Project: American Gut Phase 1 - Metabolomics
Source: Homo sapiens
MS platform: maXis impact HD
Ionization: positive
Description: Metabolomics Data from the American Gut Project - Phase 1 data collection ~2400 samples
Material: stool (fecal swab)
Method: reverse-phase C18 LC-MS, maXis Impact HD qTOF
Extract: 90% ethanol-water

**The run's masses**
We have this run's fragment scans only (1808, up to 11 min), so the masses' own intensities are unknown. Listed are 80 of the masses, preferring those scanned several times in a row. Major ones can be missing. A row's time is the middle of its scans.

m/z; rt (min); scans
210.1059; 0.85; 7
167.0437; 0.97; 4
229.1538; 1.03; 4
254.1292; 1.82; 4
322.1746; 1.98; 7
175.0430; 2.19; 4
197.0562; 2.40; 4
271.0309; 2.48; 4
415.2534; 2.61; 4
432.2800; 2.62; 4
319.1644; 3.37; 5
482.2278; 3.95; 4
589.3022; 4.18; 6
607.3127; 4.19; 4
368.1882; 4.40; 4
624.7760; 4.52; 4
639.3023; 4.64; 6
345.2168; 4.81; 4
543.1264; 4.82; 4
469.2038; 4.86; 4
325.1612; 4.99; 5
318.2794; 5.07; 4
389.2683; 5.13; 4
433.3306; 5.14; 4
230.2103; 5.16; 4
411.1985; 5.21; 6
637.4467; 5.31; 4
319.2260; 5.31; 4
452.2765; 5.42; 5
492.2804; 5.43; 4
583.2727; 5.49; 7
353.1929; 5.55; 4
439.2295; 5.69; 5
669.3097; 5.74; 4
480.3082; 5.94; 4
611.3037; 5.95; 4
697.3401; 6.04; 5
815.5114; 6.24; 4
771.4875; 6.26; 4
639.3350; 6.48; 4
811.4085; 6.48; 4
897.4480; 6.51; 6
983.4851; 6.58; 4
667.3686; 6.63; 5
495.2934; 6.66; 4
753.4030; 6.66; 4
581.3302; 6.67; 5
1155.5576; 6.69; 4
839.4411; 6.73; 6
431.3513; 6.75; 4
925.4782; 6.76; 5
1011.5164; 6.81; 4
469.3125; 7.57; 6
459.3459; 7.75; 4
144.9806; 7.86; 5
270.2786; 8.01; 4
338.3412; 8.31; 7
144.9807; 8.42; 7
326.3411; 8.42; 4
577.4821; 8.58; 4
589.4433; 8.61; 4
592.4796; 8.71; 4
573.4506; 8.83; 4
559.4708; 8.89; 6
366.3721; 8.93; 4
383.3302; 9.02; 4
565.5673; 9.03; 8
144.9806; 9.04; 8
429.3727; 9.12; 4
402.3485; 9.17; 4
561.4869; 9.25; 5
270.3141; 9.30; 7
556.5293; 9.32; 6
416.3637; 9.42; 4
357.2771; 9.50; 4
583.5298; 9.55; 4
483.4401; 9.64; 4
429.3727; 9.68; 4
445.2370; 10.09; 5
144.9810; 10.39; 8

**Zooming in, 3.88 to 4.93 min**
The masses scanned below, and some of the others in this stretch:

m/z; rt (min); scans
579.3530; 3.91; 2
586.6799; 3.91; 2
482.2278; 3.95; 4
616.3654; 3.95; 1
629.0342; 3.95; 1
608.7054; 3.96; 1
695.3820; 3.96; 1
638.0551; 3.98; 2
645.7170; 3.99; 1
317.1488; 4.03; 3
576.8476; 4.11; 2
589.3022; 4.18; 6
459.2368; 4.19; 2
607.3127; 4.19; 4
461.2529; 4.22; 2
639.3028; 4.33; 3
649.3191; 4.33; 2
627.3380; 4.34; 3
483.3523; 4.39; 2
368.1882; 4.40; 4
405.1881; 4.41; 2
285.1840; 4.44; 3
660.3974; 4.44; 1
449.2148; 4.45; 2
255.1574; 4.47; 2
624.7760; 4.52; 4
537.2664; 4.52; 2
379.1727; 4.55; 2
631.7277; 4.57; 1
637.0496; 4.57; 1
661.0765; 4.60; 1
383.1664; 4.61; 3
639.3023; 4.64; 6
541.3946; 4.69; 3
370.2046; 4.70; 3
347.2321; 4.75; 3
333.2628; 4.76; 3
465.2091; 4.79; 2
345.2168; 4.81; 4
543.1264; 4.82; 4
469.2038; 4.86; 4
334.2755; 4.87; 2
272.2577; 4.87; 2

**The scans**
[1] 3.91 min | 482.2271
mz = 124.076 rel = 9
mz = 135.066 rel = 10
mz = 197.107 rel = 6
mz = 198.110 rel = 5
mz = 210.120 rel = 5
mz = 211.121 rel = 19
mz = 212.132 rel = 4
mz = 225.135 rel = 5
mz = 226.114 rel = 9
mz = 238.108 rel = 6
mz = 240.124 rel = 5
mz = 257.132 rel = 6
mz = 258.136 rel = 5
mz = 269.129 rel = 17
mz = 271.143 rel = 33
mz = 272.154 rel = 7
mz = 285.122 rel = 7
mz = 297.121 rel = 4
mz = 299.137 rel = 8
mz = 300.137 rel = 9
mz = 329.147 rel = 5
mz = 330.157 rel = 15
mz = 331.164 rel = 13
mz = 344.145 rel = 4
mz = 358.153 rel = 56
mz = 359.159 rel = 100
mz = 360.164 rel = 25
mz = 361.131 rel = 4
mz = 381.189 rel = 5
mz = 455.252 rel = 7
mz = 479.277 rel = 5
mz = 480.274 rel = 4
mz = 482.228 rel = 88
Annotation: Tentative composition C26H32N3O6+. A better scan would help confirm this.
Peak assignments: m/z 124.076 C7H10NO+; m/z 197.107 C13H13N2+; m/z 211.121 C14H15N2+; m/z 238.108 C12H16NO4+; m/z 257.132 C20H17+; m/z 269.129 C16H17N2O2+; m/z 271.143 C16H19N2O2+; m/z 285.122 C16H17N2O3+ loss of C10H15NO3; m/z 297.121 C17H17N2O3+ loss of C9H15NO3; m/z 299.137 C17H19N2O3+ loss of C9H13NO3; m/z 300.137 C21H18NO+ loss of C5H14N2O5; m/z 329.147 C18H21N2O4+ loss of C8H11NO2; m/z 330.157 C18H22N2O4+•; m/z 331.164 C18H23N2O4+ loss of C8H9NO2; m/z 359.159 C19H23N2O5+ loss of C7H9NO; m/z 482.228 precursor

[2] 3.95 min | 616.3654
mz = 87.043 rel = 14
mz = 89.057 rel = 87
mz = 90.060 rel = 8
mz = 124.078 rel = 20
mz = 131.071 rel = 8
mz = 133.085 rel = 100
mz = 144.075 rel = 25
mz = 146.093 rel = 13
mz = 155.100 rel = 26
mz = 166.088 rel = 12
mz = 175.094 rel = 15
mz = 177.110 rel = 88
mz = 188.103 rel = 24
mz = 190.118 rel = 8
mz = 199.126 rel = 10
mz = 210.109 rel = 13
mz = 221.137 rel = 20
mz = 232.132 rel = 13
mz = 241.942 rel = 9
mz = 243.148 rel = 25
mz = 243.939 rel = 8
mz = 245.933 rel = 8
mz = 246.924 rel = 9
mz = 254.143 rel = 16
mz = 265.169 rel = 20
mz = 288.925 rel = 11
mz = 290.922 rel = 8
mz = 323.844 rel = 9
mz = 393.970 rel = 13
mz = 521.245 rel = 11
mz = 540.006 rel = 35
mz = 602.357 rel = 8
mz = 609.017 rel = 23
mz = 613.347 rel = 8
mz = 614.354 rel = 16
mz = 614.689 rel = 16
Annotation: Tentative composition C26H54N3O13+. A better scan would help confirm this.
Ranked candidates for C26H53N3O13 [M+H]+: [N-]=[N+]=NCCOCCOCCOCCOCCOCCOCCOCCOCCOCCOCCOCCOCCO (0.25); something else (0.75)
Peak assignments: m/z 131.071 C6H11O3+; m/z 188.103 C7H14N3O3+; m/z 190.118 C7H16N3O3+; m/z 221.137 C10H21O5+; m/z 232.132 C14H18NO2+; m/z 243.148 C15H19N2O+; m/z 265.169 C18H21N2+

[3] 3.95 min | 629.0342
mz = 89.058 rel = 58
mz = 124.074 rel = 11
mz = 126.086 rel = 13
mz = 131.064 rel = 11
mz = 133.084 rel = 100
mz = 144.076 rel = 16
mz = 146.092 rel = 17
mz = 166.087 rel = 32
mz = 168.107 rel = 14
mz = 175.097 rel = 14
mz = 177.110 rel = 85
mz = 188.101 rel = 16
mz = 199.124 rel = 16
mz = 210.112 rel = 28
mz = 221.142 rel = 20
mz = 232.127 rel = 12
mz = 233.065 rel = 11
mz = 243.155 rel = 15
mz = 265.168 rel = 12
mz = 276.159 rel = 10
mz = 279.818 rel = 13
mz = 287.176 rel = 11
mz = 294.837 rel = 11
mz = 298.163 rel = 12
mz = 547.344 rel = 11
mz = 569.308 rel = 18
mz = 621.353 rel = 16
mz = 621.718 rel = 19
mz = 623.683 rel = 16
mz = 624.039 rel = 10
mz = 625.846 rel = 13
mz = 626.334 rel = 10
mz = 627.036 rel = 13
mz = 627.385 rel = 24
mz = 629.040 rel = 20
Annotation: Low-mass fragments fit 146.092 C5H12N3O2+, 144.076 C5H10N3O2+.

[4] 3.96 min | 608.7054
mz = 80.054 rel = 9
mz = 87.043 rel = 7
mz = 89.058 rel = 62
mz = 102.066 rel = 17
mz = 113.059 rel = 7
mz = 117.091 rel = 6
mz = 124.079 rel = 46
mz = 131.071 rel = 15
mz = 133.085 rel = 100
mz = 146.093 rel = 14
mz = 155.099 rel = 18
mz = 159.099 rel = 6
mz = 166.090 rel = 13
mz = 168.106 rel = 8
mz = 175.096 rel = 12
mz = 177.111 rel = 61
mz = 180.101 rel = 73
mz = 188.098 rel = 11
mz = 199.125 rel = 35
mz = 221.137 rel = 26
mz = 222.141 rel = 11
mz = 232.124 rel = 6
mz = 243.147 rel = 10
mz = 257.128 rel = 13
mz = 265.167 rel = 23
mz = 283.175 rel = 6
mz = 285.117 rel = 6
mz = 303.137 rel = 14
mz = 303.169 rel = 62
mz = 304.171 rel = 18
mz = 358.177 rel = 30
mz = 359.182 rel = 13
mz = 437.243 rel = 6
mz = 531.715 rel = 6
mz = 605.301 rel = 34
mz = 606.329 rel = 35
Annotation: Low-mass fragments fit 117.091 C6H13O2+, 87.043 C4H7O2+.

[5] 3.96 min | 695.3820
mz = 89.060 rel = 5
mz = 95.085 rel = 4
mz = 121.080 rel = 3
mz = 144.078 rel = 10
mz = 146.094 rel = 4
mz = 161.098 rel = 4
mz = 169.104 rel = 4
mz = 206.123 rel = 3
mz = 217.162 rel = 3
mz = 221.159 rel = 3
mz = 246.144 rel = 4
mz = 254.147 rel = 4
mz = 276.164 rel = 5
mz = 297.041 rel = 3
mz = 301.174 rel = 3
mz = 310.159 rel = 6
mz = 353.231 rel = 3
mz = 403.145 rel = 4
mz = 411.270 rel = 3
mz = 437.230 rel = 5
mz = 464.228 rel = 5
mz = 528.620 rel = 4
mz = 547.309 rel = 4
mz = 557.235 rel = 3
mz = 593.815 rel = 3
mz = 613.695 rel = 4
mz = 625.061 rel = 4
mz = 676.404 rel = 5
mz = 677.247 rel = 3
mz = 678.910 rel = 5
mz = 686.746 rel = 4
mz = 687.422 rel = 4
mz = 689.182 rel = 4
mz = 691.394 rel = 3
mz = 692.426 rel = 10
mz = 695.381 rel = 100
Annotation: Ion formula C31H60NaO15+; adduct and structure open. Another ion of the same compound would help confirm this.

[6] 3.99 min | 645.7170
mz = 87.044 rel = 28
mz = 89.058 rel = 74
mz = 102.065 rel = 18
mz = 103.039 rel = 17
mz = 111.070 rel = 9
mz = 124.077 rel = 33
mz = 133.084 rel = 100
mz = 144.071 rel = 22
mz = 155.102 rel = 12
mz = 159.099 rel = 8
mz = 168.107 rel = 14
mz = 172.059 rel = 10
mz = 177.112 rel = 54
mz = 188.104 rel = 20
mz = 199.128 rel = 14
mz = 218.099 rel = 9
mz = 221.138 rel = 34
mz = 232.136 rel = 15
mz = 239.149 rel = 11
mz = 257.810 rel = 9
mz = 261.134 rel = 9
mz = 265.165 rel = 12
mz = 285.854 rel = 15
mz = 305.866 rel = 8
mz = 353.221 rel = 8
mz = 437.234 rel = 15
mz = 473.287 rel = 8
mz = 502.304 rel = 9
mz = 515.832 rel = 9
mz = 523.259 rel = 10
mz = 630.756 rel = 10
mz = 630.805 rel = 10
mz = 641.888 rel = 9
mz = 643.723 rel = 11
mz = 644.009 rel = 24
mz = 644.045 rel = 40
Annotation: Low-mass fragments fit 103.039 C4H7O3+, 102.065 C3H8N3O+, 87.044 C4H7O2+.

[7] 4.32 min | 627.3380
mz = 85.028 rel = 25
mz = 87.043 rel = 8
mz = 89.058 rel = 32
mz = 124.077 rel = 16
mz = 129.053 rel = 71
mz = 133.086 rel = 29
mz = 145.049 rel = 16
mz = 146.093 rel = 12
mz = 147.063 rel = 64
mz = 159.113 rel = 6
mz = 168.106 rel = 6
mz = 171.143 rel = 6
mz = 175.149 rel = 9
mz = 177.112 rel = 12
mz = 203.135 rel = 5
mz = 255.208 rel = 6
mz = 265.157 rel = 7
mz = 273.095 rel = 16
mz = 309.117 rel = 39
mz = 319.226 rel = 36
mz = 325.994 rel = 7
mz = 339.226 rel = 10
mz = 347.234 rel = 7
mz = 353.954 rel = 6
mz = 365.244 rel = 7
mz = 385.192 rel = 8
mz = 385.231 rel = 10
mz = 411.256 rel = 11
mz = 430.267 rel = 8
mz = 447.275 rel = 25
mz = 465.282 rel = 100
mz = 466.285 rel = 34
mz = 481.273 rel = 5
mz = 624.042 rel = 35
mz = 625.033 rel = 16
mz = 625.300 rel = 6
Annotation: Ion C32H51O12+, likely [M+H]+ of C32H50O12; structure open. Class: Prenol lipids.
Peak assignments: m/z 85.028 C4H5O2+; m/z 87.043 C4H7O2+; m/z 145.049 C6H9O4+; m/z 175.149 C13H19+; m/z 265.157 C19H21O+; m/z 273.095 C12H17O7+; m/z 309.117 C12H21O9+; m/z 319.226 C20H31O3+; m/z 411.256 C19H39O9+; m/z 447.275 C26H39O6+ loss of C6H12O6; m/z 465.282 C26H41O7+ loss of C6H10O5

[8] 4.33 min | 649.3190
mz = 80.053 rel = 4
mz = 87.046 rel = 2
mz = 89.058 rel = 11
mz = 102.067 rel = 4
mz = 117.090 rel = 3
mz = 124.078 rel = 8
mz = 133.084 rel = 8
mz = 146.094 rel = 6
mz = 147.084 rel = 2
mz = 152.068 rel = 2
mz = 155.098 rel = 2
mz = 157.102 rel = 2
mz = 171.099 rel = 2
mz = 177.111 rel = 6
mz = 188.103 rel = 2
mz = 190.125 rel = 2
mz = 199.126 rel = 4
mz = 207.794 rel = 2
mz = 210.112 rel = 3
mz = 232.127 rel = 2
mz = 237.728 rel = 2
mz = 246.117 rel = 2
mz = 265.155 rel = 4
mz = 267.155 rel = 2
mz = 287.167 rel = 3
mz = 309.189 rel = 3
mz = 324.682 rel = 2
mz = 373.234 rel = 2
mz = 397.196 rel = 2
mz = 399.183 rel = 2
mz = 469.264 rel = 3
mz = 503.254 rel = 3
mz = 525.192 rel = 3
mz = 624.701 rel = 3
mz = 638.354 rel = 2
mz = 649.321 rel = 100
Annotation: Comes out with scan 7, and together they fit one molecule, C32H50O12, as [M+H]+ there and [M+Na]+ here. So this ion is probably C32H50NaO12+.

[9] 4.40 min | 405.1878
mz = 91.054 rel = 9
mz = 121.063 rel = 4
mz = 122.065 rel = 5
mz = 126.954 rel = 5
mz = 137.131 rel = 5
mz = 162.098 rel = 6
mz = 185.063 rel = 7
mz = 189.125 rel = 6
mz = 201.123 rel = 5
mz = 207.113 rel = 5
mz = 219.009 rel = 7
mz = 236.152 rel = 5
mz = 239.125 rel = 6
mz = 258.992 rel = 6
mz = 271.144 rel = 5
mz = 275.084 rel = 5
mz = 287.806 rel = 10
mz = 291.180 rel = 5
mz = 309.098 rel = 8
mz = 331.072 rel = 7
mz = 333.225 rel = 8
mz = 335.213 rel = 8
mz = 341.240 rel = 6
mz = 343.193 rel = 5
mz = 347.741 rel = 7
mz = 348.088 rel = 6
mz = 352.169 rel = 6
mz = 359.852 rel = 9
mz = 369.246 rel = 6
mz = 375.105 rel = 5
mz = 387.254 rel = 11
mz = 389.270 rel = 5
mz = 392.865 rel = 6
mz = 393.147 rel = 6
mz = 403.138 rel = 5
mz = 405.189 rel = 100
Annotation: Tentative composition C20H30NaO7+. A better scan would help confirm this.

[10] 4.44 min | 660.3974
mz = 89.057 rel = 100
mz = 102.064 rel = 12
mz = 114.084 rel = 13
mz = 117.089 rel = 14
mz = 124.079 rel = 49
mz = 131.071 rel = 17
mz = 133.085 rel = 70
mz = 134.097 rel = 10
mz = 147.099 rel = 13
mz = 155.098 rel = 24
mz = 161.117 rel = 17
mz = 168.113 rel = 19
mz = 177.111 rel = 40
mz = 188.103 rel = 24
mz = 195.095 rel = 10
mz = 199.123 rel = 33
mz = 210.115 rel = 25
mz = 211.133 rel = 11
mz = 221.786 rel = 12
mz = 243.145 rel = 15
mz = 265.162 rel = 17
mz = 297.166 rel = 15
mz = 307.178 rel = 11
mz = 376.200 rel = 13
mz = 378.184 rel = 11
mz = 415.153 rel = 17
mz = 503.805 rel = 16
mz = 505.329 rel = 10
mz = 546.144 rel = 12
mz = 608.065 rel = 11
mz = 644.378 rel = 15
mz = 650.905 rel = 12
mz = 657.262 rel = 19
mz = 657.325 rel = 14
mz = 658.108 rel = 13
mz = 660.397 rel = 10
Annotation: Low-mass fragments fit 168.113 C8H14N3O+, 134.097 C9H12N+.

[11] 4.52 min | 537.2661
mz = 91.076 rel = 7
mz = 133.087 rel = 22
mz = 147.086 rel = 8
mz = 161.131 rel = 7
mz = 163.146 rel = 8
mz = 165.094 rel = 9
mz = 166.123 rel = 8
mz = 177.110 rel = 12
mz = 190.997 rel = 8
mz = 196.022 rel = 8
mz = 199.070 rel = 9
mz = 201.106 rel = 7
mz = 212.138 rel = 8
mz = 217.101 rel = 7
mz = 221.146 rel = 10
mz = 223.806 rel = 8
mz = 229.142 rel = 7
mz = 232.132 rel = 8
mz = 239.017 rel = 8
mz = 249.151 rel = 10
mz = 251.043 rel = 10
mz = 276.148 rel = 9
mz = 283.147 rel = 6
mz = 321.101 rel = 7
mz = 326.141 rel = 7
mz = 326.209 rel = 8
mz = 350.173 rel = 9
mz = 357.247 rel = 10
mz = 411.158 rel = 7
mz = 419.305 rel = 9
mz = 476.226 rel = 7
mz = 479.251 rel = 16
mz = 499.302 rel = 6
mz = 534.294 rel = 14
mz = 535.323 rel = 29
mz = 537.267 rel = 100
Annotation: Low-mass fragments fit 166.123 C10H16NO+, 91.076 C4H11O2+.

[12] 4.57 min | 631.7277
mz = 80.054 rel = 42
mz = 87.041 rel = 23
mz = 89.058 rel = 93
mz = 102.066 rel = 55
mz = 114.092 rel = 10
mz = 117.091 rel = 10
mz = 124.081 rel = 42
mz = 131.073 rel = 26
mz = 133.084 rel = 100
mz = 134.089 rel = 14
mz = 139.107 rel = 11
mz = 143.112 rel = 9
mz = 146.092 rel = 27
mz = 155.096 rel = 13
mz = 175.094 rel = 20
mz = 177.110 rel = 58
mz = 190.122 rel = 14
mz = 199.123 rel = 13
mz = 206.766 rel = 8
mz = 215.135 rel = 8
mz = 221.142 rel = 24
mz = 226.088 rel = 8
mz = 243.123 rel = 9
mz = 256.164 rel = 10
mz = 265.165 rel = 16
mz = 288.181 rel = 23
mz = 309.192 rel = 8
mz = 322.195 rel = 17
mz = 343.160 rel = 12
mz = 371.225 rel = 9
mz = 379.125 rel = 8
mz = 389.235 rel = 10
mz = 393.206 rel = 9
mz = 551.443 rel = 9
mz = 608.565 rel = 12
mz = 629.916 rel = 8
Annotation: Low-mass fragments fit 146.092 C5H12N3O2+, 117.091 C6H13O2+, 114.092 C6H12NO+.

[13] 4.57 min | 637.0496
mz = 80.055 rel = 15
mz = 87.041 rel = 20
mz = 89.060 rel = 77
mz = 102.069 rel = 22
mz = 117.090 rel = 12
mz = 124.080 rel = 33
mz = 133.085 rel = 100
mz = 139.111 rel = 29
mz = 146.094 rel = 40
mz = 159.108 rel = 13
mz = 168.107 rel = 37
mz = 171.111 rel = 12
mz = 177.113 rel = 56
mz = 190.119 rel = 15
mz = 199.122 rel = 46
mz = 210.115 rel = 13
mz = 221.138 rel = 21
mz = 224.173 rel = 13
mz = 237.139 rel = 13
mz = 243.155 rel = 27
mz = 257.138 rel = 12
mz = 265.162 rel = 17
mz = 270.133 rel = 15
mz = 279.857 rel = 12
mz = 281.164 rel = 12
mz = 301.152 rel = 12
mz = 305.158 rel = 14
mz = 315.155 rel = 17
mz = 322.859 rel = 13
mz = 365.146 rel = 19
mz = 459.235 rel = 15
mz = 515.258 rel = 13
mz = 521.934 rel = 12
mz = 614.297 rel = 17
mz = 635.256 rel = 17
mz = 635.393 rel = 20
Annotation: Low-mass fragments fit 89.060 C4H9O2+.

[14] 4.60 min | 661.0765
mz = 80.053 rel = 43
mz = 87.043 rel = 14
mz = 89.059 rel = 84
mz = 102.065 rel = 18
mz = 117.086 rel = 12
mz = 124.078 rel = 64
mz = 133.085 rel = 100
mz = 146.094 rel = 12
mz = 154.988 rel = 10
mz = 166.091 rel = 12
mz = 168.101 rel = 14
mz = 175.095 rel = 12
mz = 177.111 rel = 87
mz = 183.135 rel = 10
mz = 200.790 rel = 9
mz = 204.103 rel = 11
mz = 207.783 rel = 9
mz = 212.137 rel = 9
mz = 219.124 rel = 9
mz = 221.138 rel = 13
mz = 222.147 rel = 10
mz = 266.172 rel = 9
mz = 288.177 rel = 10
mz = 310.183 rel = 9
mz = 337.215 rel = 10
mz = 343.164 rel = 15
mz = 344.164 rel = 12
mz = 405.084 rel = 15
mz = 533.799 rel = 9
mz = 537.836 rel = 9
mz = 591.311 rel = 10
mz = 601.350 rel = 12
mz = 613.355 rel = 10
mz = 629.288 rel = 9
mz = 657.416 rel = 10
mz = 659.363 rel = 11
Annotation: Low-mass fragments fit 102.065 C3H8N3O+, 89.059 C4H9O2+.

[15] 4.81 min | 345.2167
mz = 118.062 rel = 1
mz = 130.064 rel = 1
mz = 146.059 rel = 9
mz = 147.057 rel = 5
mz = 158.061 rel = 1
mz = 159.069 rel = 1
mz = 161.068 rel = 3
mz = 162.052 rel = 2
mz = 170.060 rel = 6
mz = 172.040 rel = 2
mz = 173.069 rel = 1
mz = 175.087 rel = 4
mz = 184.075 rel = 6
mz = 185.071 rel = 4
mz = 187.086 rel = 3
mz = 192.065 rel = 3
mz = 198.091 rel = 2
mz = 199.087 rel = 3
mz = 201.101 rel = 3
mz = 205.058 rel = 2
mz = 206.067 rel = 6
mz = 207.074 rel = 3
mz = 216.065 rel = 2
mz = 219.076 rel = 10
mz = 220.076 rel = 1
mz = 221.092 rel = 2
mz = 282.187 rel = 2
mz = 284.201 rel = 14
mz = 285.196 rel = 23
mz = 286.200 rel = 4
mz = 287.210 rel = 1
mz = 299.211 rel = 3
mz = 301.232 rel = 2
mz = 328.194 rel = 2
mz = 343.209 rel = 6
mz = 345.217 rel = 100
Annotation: Ion C20H29N2O3+, likely [M+H]+ of C20H28N2O3; structure open.
Peak assignments: m/z 130.064 C9H8N+; m/z 146.059 C9H8NO+ loss of C11H21NO2; m/z 158.061 C10H8NO+ loss of C10H21NO2; m/z 170.060 C11H8NO+ loss of C9H21NO2; m/z 172.040 C10H6NO2+ loss of C10H23NO; m/z 175.087 C10H11N2O+ loss of C10H18O2; m/z 184.075 C12H10NO+ loss of C8H19NO2; m/z 185.071 C11H9N2O+ loss of C9H20O2; m/z 187.086 C11H11N2O+ loss of C9H18O2; m/z 192.065 C10H10NO3+ loss of C10H19N; m/z 198.091 C13H12NO+ loss of C7H17NO2; m/z 199.087 C12H11N2O+ loss of C8H18O2; m/z 201.101 C12H13N2O+ loss of C8H16O2; m/z 206.067 C10H10N2O3+•; m/z 216.065 C12H10NO3+ loss of C8H19N; m/z 219.076 C11H11N2O3+ loss of C9H18; m/z 221.092 C11H13N2O3+ loss of C9H16; m/z 284.201 C19H26NO+ loss of CH3NO2; m/z 285.196 C18H25N2O+ loss of C2H4O2; m/z 287.210 C18H27N2O+ loss of C2H2O2; m/z 299.211 C19H27N2O+ loss of CH2O2; m/z 345.217 precursor

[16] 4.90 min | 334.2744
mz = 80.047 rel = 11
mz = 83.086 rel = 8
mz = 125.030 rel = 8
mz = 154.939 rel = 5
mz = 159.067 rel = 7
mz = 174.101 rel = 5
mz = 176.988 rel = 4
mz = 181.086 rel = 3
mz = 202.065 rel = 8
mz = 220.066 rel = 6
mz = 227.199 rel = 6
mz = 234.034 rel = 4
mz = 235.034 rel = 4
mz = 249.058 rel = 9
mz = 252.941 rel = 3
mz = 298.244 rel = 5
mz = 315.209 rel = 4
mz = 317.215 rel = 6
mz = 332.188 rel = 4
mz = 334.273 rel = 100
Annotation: Tentative composition C21H36NO2+. A better scan would help confirm this.

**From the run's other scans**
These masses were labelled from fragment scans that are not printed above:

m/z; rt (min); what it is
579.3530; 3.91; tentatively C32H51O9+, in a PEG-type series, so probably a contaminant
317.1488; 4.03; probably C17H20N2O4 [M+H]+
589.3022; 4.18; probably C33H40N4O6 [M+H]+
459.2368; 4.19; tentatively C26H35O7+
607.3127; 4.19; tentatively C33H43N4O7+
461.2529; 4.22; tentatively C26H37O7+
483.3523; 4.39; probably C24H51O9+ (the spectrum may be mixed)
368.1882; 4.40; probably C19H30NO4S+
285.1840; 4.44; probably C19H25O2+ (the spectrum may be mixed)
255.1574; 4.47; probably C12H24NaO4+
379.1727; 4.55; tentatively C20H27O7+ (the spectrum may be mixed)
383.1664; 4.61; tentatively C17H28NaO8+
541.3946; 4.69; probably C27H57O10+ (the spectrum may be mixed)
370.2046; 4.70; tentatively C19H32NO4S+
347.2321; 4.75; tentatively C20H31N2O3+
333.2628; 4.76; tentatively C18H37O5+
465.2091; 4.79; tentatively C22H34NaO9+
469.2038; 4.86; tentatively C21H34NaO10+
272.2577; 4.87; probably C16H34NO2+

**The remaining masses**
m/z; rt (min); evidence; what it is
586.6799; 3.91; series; likely an ethoxylated polymer, in a series 44.026 Da apart in neutral mass
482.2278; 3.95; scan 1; tentatively C26H32N3O6+
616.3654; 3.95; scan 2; tentatively C26H54N3O13+
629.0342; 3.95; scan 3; unknown
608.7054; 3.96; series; likely an ethoxylated polymer, in a series 44.026 Da apart in neutral mass
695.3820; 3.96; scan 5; probably C31H60NaO15+
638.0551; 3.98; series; likely an ethoxylated polymer, in a series 44.026 Da apart in neutral mass
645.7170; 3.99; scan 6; unknown
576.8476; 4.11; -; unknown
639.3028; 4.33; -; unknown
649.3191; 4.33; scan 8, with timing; probably [M+Na]+ of the molecule that gives 627.3380 (C32H50O12)
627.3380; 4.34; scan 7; probably C32H50O12 [M+H]+
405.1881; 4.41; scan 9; tentatively C20H30NaO7+, in a PEG-type series, so probably a contaminant
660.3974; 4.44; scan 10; unknown
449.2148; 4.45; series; likely an ethoxylated polymer, in a series 44.026 Da apart in neutral mass
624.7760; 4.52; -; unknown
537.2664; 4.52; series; likely an ethoxylated polymer, in a series 44.026 Da apart in neutral mass
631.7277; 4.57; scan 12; unknown
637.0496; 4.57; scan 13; unknown
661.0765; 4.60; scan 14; unknown
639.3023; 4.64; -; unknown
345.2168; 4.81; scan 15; probably C20H28N2O3 [M+H]+
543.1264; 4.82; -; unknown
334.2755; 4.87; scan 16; tentatively C21H36NO2+

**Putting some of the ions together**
- At 4.34 min, 2 masses probably come from one molecule, C32H50O12: 627.3380 [M+H]+ and 649.3191 [M+Na]+.